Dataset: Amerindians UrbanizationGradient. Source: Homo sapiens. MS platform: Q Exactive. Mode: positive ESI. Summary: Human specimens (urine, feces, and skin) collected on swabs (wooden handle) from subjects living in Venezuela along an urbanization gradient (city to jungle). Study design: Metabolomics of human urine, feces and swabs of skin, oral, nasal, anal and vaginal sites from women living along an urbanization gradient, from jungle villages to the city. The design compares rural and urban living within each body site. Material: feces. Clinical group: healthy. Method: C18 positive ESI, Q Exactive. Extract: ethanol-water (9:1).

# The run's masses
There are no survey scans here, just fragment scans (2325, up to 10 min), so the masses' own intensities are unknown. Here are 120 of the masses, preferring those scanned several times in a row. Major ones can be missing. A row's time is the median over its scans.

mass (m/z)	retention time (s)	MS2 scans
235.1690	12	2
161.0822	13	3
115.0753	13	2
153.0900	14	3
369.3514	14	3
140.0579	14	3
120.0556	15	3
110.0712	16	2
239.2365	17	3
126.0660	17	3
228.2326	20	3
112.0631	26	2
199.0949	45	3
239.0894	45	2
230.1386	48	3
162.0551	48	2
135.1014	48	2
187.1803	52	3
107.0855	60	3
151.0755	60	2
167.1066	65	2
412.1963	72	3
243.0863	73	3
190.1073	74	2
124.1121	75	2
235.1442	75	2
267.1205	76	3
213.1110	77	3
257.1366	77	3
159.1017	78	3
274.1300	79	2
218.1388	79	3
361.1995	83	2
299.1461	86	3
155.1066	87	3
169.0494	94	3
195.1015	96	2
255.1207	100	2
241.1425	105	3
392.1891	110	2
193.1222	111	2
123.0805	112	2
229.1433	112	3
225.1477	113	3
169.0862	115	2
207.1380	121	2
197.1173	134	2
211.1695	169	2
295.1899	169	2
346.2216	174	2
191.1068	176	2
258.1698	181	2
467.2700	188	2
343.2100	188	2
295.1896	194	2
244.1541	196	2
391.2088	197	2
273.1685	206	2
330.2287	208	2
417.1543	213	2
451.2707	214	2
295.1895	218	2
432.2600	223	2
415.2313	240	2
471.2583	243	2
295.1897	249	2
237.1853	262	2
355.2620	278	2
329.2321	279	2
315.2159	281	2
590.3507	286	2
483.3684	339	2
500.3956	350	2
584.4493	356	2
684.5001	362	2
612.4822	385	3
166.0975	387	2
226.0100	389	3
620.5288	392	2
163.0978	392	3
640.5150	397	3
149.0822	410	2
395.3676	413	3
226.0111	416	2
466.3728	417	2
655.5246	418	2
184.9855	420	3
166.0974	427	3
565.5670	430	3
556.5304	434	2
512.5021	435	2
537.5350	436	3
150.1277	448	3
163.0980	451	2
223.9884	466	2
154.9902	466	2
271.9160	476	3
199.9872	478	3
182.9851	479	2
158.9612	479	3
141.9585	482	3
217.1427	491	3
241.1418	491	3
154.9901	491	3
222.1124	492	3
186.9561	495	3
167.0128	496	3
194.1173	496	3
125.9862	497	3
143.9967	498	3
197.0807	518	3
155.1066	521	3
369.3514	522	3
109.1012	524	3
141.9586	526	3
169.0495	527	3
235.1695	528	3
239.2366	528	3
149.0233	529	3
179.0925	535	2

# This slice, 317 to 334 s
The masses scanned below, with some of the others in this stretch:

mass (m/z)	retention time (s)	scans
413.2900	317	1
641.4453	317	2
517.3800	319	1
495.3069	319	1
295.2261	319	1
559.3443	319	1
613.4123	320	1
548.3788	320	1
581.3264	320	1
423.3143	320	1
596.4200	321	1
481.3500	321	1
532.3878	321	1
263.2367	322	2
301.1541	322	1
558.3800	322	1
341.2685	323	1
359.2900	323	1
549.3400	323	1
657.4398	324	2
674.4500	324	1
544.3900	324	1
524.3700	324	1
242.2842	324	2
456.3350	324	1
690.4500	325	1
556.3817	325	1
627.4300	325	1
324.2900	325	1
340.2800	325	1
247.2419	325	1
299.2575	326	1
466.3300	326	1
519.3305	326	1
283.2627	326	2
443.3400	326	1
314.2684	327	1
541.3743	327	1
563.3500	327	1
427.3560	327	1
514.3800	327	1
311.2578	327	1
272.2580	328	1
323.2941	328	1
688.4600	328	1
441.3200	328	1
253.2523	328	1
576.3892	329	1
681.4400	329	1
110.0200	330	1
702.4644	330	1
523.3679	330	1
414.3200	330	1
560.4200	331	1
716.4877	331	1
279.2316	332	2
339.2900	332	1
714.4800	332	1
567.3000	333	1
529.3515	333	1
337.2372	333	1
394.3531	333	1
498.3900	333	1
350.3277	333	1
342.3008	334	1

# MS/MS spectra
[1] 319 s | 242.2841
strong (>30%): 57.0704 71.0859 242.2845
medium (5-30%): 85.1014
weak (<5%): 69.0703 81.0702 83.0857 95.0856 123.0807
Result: Composition C16H36N+; not identified further. Confidence 1.00. Class: Organonitrogen compounds.
Peaks: 57.0704 C4H9+; 71.0859 C5H11+; 85.1014 C6H13+; 242.2845 C16H36N+ precursor

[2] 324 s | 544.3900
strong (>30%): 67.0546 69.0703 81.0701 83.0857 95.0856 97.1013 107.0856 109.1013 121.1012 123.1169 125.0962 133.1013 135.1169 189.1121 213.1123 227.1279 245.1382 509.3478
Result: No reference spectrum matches. Formula: undetermined. Fragments with one fitting formula: 135.1169 C10H15+, 123.1169 C9H15+, 109.1013 C8H13+, 107.0856 C8H11+, 97.1013 C7H13+, 95.0856 C7H11+, 83.0857 C6H11+, 81.0701 C6H9+, 69.0703 C5H9+, 67.0546 C5H7+.

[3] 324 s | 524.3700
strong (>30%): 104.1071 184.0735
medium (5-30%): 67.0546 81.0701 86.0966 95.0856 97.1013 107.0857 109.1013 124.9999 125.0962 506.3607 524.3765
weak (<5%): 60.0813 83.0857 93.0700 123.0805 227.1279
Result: LPC 18:0, C26H54NO7P, [M+H]+; lysophosphatidylcholine by its class-specific fragments.
Peaks: 60.0813 C3H10N+; 67.0546 C5H7+; 81.0701 C6H9+; 83.0857 C6H11+; 86.0966 C5H12N+; 93.0700 C7H9+; 95.0856 C7H11+; 97.1013 C7H13+; 104.1071 C5H14NO+; 107.0857 C8H11+; 109.1013 C8H13+; 124.9999 C2H6O4P+; 184.0735 C5H15NO4P+; 227.1279 C12H19O4+; 506.3607 C26H53NO6P+ (loss of H2O); 524.3765 C26H55NO7P+ precursor

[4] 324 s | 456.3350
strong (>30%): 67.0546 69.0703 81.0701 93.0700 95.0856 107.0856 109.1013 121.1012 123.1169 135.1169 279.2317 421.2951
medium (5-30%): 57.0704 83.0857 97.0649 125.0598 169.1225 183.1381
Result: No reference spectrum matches. Formula: undetermined. Fragments with one fitting formula: 135.1169 C10H15+, 125.0598 C7H9O2+, 123.1169 C9H15+, 109.1013 C8H13+, 107.0856 C8H11+, 97.0649 C6H9O+, 95.0856 C7H11+, 93.0700 C7H9+, 83.0857 C6H11+, 81.0701 C6H9+, 69.0703 C5H9+, 67.0546 C5H7+, 57.0704 C4H9+.

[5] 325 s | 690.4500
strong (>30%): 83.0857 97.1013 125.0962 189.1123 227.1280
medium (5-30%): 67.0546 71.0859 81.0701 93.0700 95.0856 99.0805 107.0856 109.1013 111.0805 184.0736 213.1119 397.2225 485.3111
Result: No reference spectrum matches. Formula: undetermined. Fragments with one fitting formula: 111.0805 C7H11O+, 109.1013 C8H13+, 107.0856 C8H11+, 97.1013 C7H13+, 95.0856 C7H11+, 93.0700 C7H9+, 83.0857 C6H11+, 81.0701 C6H9+, 71.0859 C5H11+, 67.0546 C5H7+.

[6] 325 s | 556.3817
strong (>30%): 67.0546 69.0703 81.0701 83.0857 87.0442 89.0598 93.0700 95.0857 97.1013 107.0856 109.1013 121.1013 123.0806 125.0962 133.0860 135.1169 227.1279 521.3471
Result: Ion formula probably C30H54NO8+. Another ion of the same compound would help confirm this. Confidence 0.52.
Peaks: 67.0546 C5H7+; 69.0703 C5H9+; 81.0701 C6H9+; 83.0857 C6H11+; 87.0442 C4H7O2+; 93.0700 C7H9+; 95.0857 C7H11+; 97.1013 C7H13+; 107.0856 C8H11+; 109.1013 C8H13+; 135.1169 C10H15+; 227.1279 C12H19O4+; 521.3471 C30H49O7+ (loss of H2O + NH3)

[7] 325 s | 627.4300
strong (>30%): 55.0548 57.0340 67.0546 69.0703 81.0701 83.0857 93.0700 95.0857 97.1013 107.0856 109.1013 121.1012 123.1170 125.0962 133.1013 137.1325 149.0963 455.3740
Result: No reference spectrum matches. Candidate ion formulas, none certain: C35H63O7S+, score 0.49; C31H63O12+, score 0.49. Fragments with one fitting formula: 137.1325 C10H17+, 123.1170 C9H15+, 109.1013 C8H13+, 107.0856 C8H11+, 97.1013 C7H13+, 95.0857 C7H11+, 93.0700 C7H9+, 83.0857 C6H11+, 81.0701 C6H9+, 69.0703 C5H9+, 67.0546 C5H7+, 57.0340 C3H5O+, 55.0548 C4H7+.

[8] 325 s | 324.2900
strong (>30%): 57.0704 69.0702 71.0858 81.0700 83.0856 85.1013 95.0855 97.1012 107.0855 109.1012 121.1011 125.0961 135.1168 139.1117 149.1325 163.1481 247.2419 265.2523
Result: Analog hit: FA 18:1 amide | [M+H]+ | delta +42.0106 | +C2H2O. Likely C20H37NO2, observed as [M+H]+. Probably an acetyl group added; the site is not known. The scaffold is a hypothesis.
Peaks: 57.0704 C4H9+; 69.0702 C5H9+; 71.0858 C5H11+; 81.0700 C6H9+; 83.0856 C6H11+; 85.1013 C6H13+; 95.0855 C7H11+; 97.1012 C7H13+; 107.0855 C8H11+; 109.1012 C8H13+; 135.1168 C10H15+; 139.1117 C9H15O+; 149.1325 C11H17+; 163.1481 C12H19+; 247.2419 C18H31+ (loss of C2H7NO2); 265.2523 C18H33O+ (loss of C2H5NO)

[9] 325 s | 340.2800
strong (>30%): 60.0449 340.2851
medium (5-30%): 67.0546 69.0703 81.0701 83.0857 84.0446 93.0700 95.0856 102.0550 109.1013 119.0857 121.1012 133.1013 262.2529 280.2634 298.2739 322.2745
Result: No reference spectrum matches. Formula: undetermined. Fragments with one fitting formula: 119.0857 C9H11+, 109.1013 C8H13+, 102.0550 C4H8NO2+, 95.0856 C7H11+, 93.0700 C7H9+, 84.0446 C4H6NO+, 83.0857 C6H11+, 81.0701 C6H9+, 69.0703 C5H9+, 67.0546 C5H7+, 60.0449 C2H6NO+.

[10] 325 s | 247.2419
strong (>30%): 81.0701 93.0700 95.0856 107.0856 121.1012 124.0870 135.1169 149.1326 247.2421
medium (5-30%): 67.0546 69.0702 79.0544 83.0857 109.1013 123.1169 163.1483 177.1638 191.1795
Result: Composition C18H31+; not identified further. Confidence 1.00.
Peaks: 67.0546 C5H7+; 69.0702 C5H9+; 79.0544 C6H7+; 81.0701 C6H9+; 83.0857 C6H11+; 93.0700 C7H9+; 95.0856 C7H11+; 107.0856 C8H11+; 109.1013 C8H13+; 123.1169 C9H15+; 135.1169 C10H15+; 149.1326 C11H17+ (loss of C7H14); 163.1483 C12H19+ (loss of C6H12); 177.1638 C13H21+ (loss of C5H10); 191.1795 C14H23+ (loss of C4H8); 247.2421 C18H31+ precursor

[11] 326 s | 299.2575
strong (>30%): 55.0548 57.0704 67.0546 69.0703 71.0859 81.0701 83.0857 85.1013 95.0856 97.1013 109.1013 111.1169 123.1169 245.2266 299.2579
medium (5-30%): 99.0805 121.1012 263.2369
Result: Composition C18H35O3+; not identified further. Confidence 1.00.
Peaks: 55.0548 C4H7+; 57.0704 C4H9+; 67.0546 C5H7+; 69.0703 C5H9+; 71.0859 C5H11+; 81.0701 C6H9+; 83.0857 C6H11+; 85.1013 C6H13+; 95.0856 C7H11+; 97.1013 C7H13+; 99.0805 C6H11O+; 109.1013 C8H13+; 111.1169 C8H15+; 123.1169 C9H15+; 245.2266 C18H29+ (loss of 3 H2O); 263.2369 C18H31O+ (loss of 2 H2O); 299.2579 C18H35O3+ precursor

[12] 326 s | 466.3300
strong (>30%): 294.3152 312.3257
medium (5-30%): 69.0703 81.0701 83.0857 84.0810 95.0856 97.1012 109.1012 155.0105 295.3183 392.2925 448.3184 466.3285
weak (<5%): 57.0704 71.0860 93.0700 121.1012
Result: C23H49NO6P+; most likely C23H48NO6P as [M+H]+. No structure assigned. Confidence 0.94. Class: Glycerophospholipids.
Peaks: 57.0704 C4H9+; 69.0703 C5H9+; 71.0860 C5H11+; 81.0701 C6H9+; 83.0857 C6H11+; 84.0810 C5H10N+; 93.0700 C7H9+; 95.0856 C7H11+; 97.1012 C7H13+; 109.1012 C8H13+; 155.0105 C3H8O5P+; 294.3152 C20H40N+; 312.3257 C20H42NO+; 392.2925 C20H43NO4P+ (loss of C3H6O2); 448.3184 C23H47NO5P+ (loss of H2O); 466.3285 C23H49NO6P+ precursor

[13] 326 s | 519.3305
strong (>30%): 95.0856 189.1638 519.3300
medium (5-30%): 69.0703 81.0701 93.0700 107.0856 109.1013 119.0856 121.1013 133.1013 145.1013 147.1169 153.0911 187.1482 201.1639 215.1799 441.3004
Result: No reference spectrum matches. Candidate ion formulas, none certain: C30H47O7+, score 0.72. If right, neutral C30H46O7, [M+H]+. Under C30H47O7+: assigned ions: 441.3004 C28H41O4+, 215.1799 C16H23+, 201.1639 C15H21+, 189.1638 C14H21+, 187.1482 C14H19+, 153.0911 C9H13O2+, 147.1169 C11H15+, 145.1013 C11H13+, 119.0856 C9H11+, 109.1013 C8H13+, 107.0856 C8H11+, 95.0856 C7H11+, 93.0700 C7H9+, 81.0701 C6H9+, 69.0703 C5H9+.

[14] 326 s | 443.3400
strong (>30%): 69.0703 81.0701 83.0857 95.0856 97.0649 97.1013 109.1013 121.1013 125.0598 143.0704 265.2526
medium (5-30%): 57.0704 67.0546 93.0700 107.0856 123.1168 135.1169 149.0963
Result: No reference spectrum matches. Candidate ion formulas, none certain: C24H48N2O3P+, score 0.11. Fragments with one fitting formula: 143.0704 C7H11O3+, 135.1169 C10H15+, 125.0598 C7H9O2+, 123.1168 C9H15+, 109.1013 C8H13+, 107.0856 C8H11+, 97.1013 C7H13+, 97.0649 C6H9O+, 95.0856 C7H11+, 93.0700 C7H9+, 83.0857 C6H11+, 81.0701 C6H9+, 69.0703 C5H9+, 67.0546 C5H7+, 57.0704 C4H9+.

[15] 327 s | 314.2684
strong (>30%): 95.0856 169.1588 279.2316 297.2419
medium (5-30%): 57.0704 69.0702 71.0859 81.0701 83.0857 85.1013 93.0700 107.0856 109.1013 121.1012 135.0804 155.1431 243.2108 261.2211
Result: Composition C18H36NO3+; not identified further. Confidence 1.00.
Peaks: 57.0704 C4H9+; 69.0702 C5H9+; 71.0859 C5H11+; 81.0701 C6H9+; 83.0857 C6H11+; 85.1013 C6H13+; 93.0700 C7H9+; 95.0856 C7H11+; 107.0856 C8H11+; 109.1013 C8H13+; 155.1431 C10H19O+; 169.1588 C11H21O+; 243.2108 C18H27+; 261.2211 C18H29O+ (loss of 2 H2O + NH3); 279.2316 C18H31O2+ (loss of H2O + NH3); 297.2419 C18H33O3+ (loss of NH3)

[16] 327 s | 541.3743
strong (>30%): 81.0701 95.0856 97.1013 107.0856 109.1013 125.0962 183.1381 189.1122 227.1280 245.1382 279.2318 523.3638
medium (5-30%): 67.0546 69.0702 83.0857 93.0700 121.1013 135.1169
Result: Ion formula probably C30H53O8+. Confidence 0.56.
Peaks: 67.0546 C5H7+; 69.0702 C5H9+; 81.0701 C6H9+; 83.0857 C6H11+; 93.0700 C7H9+; 95.0856 C7H11+; 97.1013 C7H13+; 107.0856 C8H11+; 109.1013 C8H13+; 135.1169 C10H15+; 183.1381 C11H19O2+; 189.1122 C9H17O4+; 227.1280 C12H19O4+; 245.1382 C12H21O5+; 279.2318 C18H31O2+; 523.3638 C30H51O7+ (loss of H2O)

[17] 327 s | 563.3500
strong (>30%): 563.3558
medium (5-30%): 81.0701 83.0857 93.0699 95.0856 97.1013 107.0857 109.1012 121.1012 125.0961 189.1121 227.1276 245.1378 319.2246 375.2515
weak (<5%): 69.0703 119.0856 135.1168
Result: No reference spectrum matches. Candidate ion formulas, none certain: C31H51N2O5S+, score 0.17. Fragments with one fitting formula: 135.1168 C10H15+, 119.0856 C9H11+, 109.1012 C8H13+, 107.0857 C8H11+, 97.1013 C7H13+, 95.0856 C7H11+, 93.0699 C7H9+, 83.0857 C6H11+, 81.0701 C6H9+, 69.0703 C5H9+.

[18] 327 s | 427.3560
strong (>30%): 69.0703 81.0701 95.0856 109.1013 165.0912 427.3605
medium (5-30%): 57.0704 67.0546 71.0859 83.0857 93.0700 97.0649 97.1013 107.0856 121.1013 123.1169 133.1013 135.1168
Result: Ion formula probably C29H47O2+. Confidence 0.72.
Peaks: 57.0704 C4H9+; 67.0546 C5H7+; 69.0703 C5H9+; 71.0859 C5H11+; 81.0701 C6H9+; 83.0857 C6H11+; 93.0700 C7H9+; 95.0856 C7H11+; 97.0649 C6H9O+; 97.1013 C7H13+; 107.0856 C8H11+; 109.1013 C8H13+; 123.1169 C9H15+; 135.1168 C10H15+; 165.0912 C10H13O2+; 427.3605 C29H47O2+ precursor

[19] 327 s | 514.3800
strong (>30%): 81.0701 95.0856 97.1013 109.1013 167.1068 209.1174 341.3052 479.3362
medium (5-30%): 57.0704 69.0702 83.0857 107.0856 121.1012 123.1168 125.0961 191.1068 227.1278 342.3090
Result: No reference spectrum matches. Formula: undetermined. Fragments with one fitting formula: 123.1168 C9H15+, 109.1013 C8H13+, 107.0856 C8H11+, 97.1013 C7H13+, 95.0856 C7H11+, 83.0857 C6H11+, 81.0701 C6H9+, 69.0702 C5H9+, 57.0704 C4H9+.

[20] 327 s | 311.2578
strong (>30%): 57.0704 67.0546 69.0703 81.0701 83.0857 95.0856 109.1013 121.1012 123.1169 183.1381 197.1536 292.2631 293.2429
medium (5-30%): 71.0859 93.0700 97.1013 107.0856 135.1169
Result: Composition C19H35O3+; not identified further. Confidence 1.00. Class: Fatty Acyls.
Peaks: 57.0704 C4H9+; 67.0546 C5H7+; 69.0703 C5H9+; 71.0859 C5H11+; 81.0701 C6H9+; 83.0857 C6H11+; 93.0700 C7H9+; 95.0856 C7H11+; 97.1013 C7H13+; 107.0856 C8H11+; 109.1013 C8H13+; 123.1169 C9H15+; 135.1169 C10H15+; 183.1381 C11H19O2+; 197.1536 C12H21O2+

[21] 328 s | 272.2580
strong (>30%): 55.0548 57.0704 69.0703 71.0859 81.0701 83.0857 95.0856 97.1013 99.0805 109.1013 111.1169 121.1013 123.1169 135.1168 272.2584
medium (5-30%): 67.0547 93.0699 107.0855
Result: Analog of FA 16:1; mass difference +17.0265, +H3N. That gives C16H34NO2+. Most simply ammonia added, most simply the ammonium adduct of the same compound, position undetermined. The formula is firmer than the structure.
Peaks: 55.0548 C4H7+; 57.0704 C4H9+; 67.0547 C5H7+; 69.0703 C5H9+; 71.0859 C5H11+; 81.0701 C6H9+; 83.0857 C6H11+; 93.0699 C7H9+; 95.0856 C7H11+; 97.1013 C7H13+; 99.0805 C6H11O+; 107.0855 C8H11+; 109.1013 C8H13+; 111.1169 C8H15+; 123.1169 C9H15+; 135.1168 C10H15+; 272.2584 C16H34NO2+ precursor

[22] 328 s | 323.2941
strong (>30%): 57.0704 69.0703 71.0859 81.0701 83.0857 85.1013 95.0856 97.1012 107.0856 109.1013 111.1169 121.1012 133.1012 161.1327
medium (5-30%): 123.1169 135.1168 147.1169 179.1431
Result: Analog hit: FA 18:2 | [M+H]+ | delta +42.0470 | +C3H6. Ion C21H39O2+, neutral C21H38O2. Probably C3H6 more (longer chain); the site is not known. The scaffold is a hypothesis.
Peaks: 57.0704 C4H9+; 69.0703 C5H9+; 71.0859 C5H11+; 81.0701 C6H9+; 83.0857 C6H11+; 85.1013 C6H13+; 95.0856 C7H11+; 97.1012 C7H13+; 107.0856 C8H11+; 109.1013 C8H13+; 111.1169 C8H15+; 123.1169 C9H15+; 135.1168 C10H15+; 147.1169 C11H15+; 161.1327 C12H17+; 179.1431 C12H19O+

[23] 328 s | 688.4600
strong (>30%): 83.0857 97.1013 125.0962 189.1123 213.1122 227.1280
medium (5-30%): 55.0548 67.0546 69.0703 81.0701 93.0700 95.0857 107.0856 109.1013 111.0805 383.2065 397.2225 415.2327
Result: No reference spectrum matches. Candidate ion formulas, none certain: C36H66NO11+, score 0.15. Fragments with one fitting formula: 109.1013 C8H13+, 107.0856 C8H11+, 97.1013 C7H13+, 95.0857 C7H11+, 93.0700 C7H9+, 83.0857 C6H11+, 81.0701 C6H9+, 69.0703 C5H9+, 67.0546 C5H7+, 55.0548 C4H7+.

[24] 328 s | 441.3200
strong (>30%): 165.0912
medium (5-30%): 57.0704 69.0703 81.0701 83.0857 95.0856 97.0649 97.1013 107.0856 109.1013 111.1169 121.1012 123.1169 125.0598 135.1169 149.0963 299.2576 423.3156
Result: Ion formula probably C25H45O6+. Confidence 0.56.
Peaks: 57.0704 C4H9+; 69.0703 C5H9+; 81.0701 C6H9+; 83.0857 C6H11+; 95.0856 C7H11+; 97.0649 C6H9O+; 97.1013 C7H13+; 107.0856 C8H11+; 109.1013 C8H13+; 111.1169 C8H15+; 123.1169 C9H15+; 125.0598 C7H9O2+; 135.1169 C10H15+; 165.0912 C10H13O2+; 299.2576 C18H35O3+

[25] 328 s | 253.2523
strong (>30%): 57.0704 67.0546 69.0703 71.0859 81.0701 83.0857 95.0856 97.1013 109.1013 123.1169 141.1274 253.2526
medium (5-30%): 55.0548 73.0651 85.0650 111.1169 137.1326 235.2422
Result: Composition C17H33O+; not identified further. Confidence 1.00. Class: Fatty Acyls.
Peaks: 55.0548 C4H7+; 57.0704 C4H9+; 67.0546 C5H7+; 69.0703 C5H9+; 71.0859 C5H11+; 73.0651 C4H9O+; 81.0701 C6H9+; 83.0857 C6H11+; 85.0650 C5H9O+; 95.0856 C7H11+; 97.1013 C7H13+; 109.1013 C8H13+; 111.1169 C8H15+; 123.1169 C9H15+; 137.1326 C10H17+; 141.1274 C9H17O+; 235.2422 C17H31+ (loss of H2O); 253.2526 C17H33O+ precursor

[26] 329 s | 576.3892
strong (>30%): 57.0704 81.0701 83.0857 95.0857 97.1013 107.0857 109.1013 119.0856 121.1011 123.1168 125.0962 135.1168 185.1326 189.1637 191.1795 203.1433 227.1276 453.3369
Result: C33H54NO7+; most likely C33H50O7 as [M+NH4]+. No structure assigned. Confidence 0.98. Class: Prenol lipids.
Peaks: 57.0704 C4H9+; 81.0701 C6H9+; 83.0857 C6H11+; 95.0857 C7H11+; 97.1013 C7H13+; 107.0857 C8H11+; 109.1013 C8H13+; 119.0856 C9H11+; 123.1168 C9H15+; 135.1168 C10H15+; 185.1326 C14H17+; 189.1637 C14H21+; 191.1795 C14H23+; 203.1433 C14H19O+; 227.1276 C12H19O4+; 453.3369 C30H45O3+

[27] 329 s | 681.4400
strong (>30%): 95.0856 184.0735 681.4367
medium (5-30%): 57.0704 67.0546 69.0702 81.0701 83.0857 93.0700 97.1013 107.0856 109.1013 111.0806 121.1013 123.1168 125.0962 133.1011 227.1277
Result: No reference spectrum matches. Formula: undetermined. Fragments with one fitting formula: 123.1168 C9H15+, 111.0806 C7H11O+, 109.1013 C8H13+, 107.0856 C8H11+, 97.1013 C7H13+, 95.0856 C7H11+, 93.0700 C7H9+, 83.0857 C6H11+, 81.0701 C6H9+, 69.0702 C5H9+, 67.0546 C5H7+, 57.0704 C4H9+.

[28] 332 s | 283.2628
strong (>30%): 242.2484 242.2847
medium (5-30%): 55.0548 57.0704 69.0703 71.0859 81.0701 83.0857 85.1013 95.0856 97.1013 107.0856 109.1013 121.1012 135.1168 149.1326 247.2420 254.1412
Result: Ion formula probably C18H35O2+. Much of the strong signal is not assigned to this ion.

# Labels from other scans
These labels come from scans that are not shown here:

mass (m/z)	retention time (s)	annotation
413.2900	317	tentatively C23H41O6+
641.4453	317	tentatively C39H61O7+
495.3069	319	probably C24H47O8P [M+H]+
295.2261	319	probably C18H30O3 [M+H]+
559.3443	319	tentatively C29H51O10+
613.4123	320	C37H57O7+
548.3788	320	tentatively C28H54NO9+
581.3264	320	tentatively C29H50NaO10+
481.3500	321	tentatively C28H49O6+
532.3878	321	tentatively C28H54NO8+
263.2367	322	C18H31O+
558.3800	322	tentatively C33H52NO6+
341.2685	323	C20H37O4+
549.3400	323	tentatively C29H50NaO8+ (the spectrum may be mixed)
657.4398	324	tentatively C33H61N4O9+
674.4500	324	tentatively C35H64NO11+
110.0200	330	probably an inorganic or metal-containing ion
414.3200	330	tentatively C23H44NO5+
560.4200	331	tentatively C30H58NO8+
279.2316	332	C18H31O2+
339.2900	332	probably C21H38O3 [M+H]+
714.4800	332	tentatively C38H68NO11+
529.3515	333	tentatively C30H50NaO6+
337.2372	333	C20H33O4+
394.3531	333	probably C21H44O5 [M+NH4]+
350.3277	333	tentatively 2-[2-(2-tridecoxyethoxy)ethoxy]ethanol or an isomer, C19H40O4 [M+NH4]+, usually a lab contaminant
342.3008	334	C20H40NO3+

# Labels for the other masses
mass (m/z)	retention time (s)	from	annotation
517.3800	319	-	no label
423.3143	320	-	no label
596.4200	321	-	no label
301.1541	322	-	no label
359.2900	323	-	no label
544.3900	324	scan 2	no label
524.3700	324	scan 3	LPC 18:0, C26H54NO7P [M+H]+
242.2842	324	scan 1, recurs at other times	C16H36N+ (perhaps background, or a peak's tail)
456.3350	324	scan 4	no label
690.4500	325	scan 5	no label
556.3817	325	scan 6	tentatively C30H54NO8+
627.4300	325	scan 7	no label
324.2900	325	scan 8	probably C20H37NO2 [M+H]+
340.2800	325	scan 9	no label
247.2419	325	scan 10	C18H31+
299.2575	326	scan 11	C18H35O3+
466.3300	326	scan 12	probably C23H48NO6P [M+H]+
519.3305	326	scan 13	no label
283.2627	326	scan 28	tentatively C18H35O2+ (the spectrum may be mixed)
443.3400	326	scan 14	no label
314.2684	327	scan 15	C18H36NO3+
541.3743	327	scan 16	tentatively C30H53O8+
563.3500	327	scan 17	no label
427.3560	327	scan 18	tentatively C29H47O2+
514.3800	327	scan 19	no label
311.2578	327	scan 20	C19H35O3+
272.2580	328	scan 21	C16H34NO2+
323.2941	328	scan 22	probably C21H38O2 [M+H]+
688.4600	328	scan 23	no label
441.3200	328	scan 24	tentatively C25H45O6+
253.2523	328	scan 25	C17H33O+
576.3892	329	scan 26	probably C33H50O7 [M+NH4]+
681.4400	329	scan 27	no label
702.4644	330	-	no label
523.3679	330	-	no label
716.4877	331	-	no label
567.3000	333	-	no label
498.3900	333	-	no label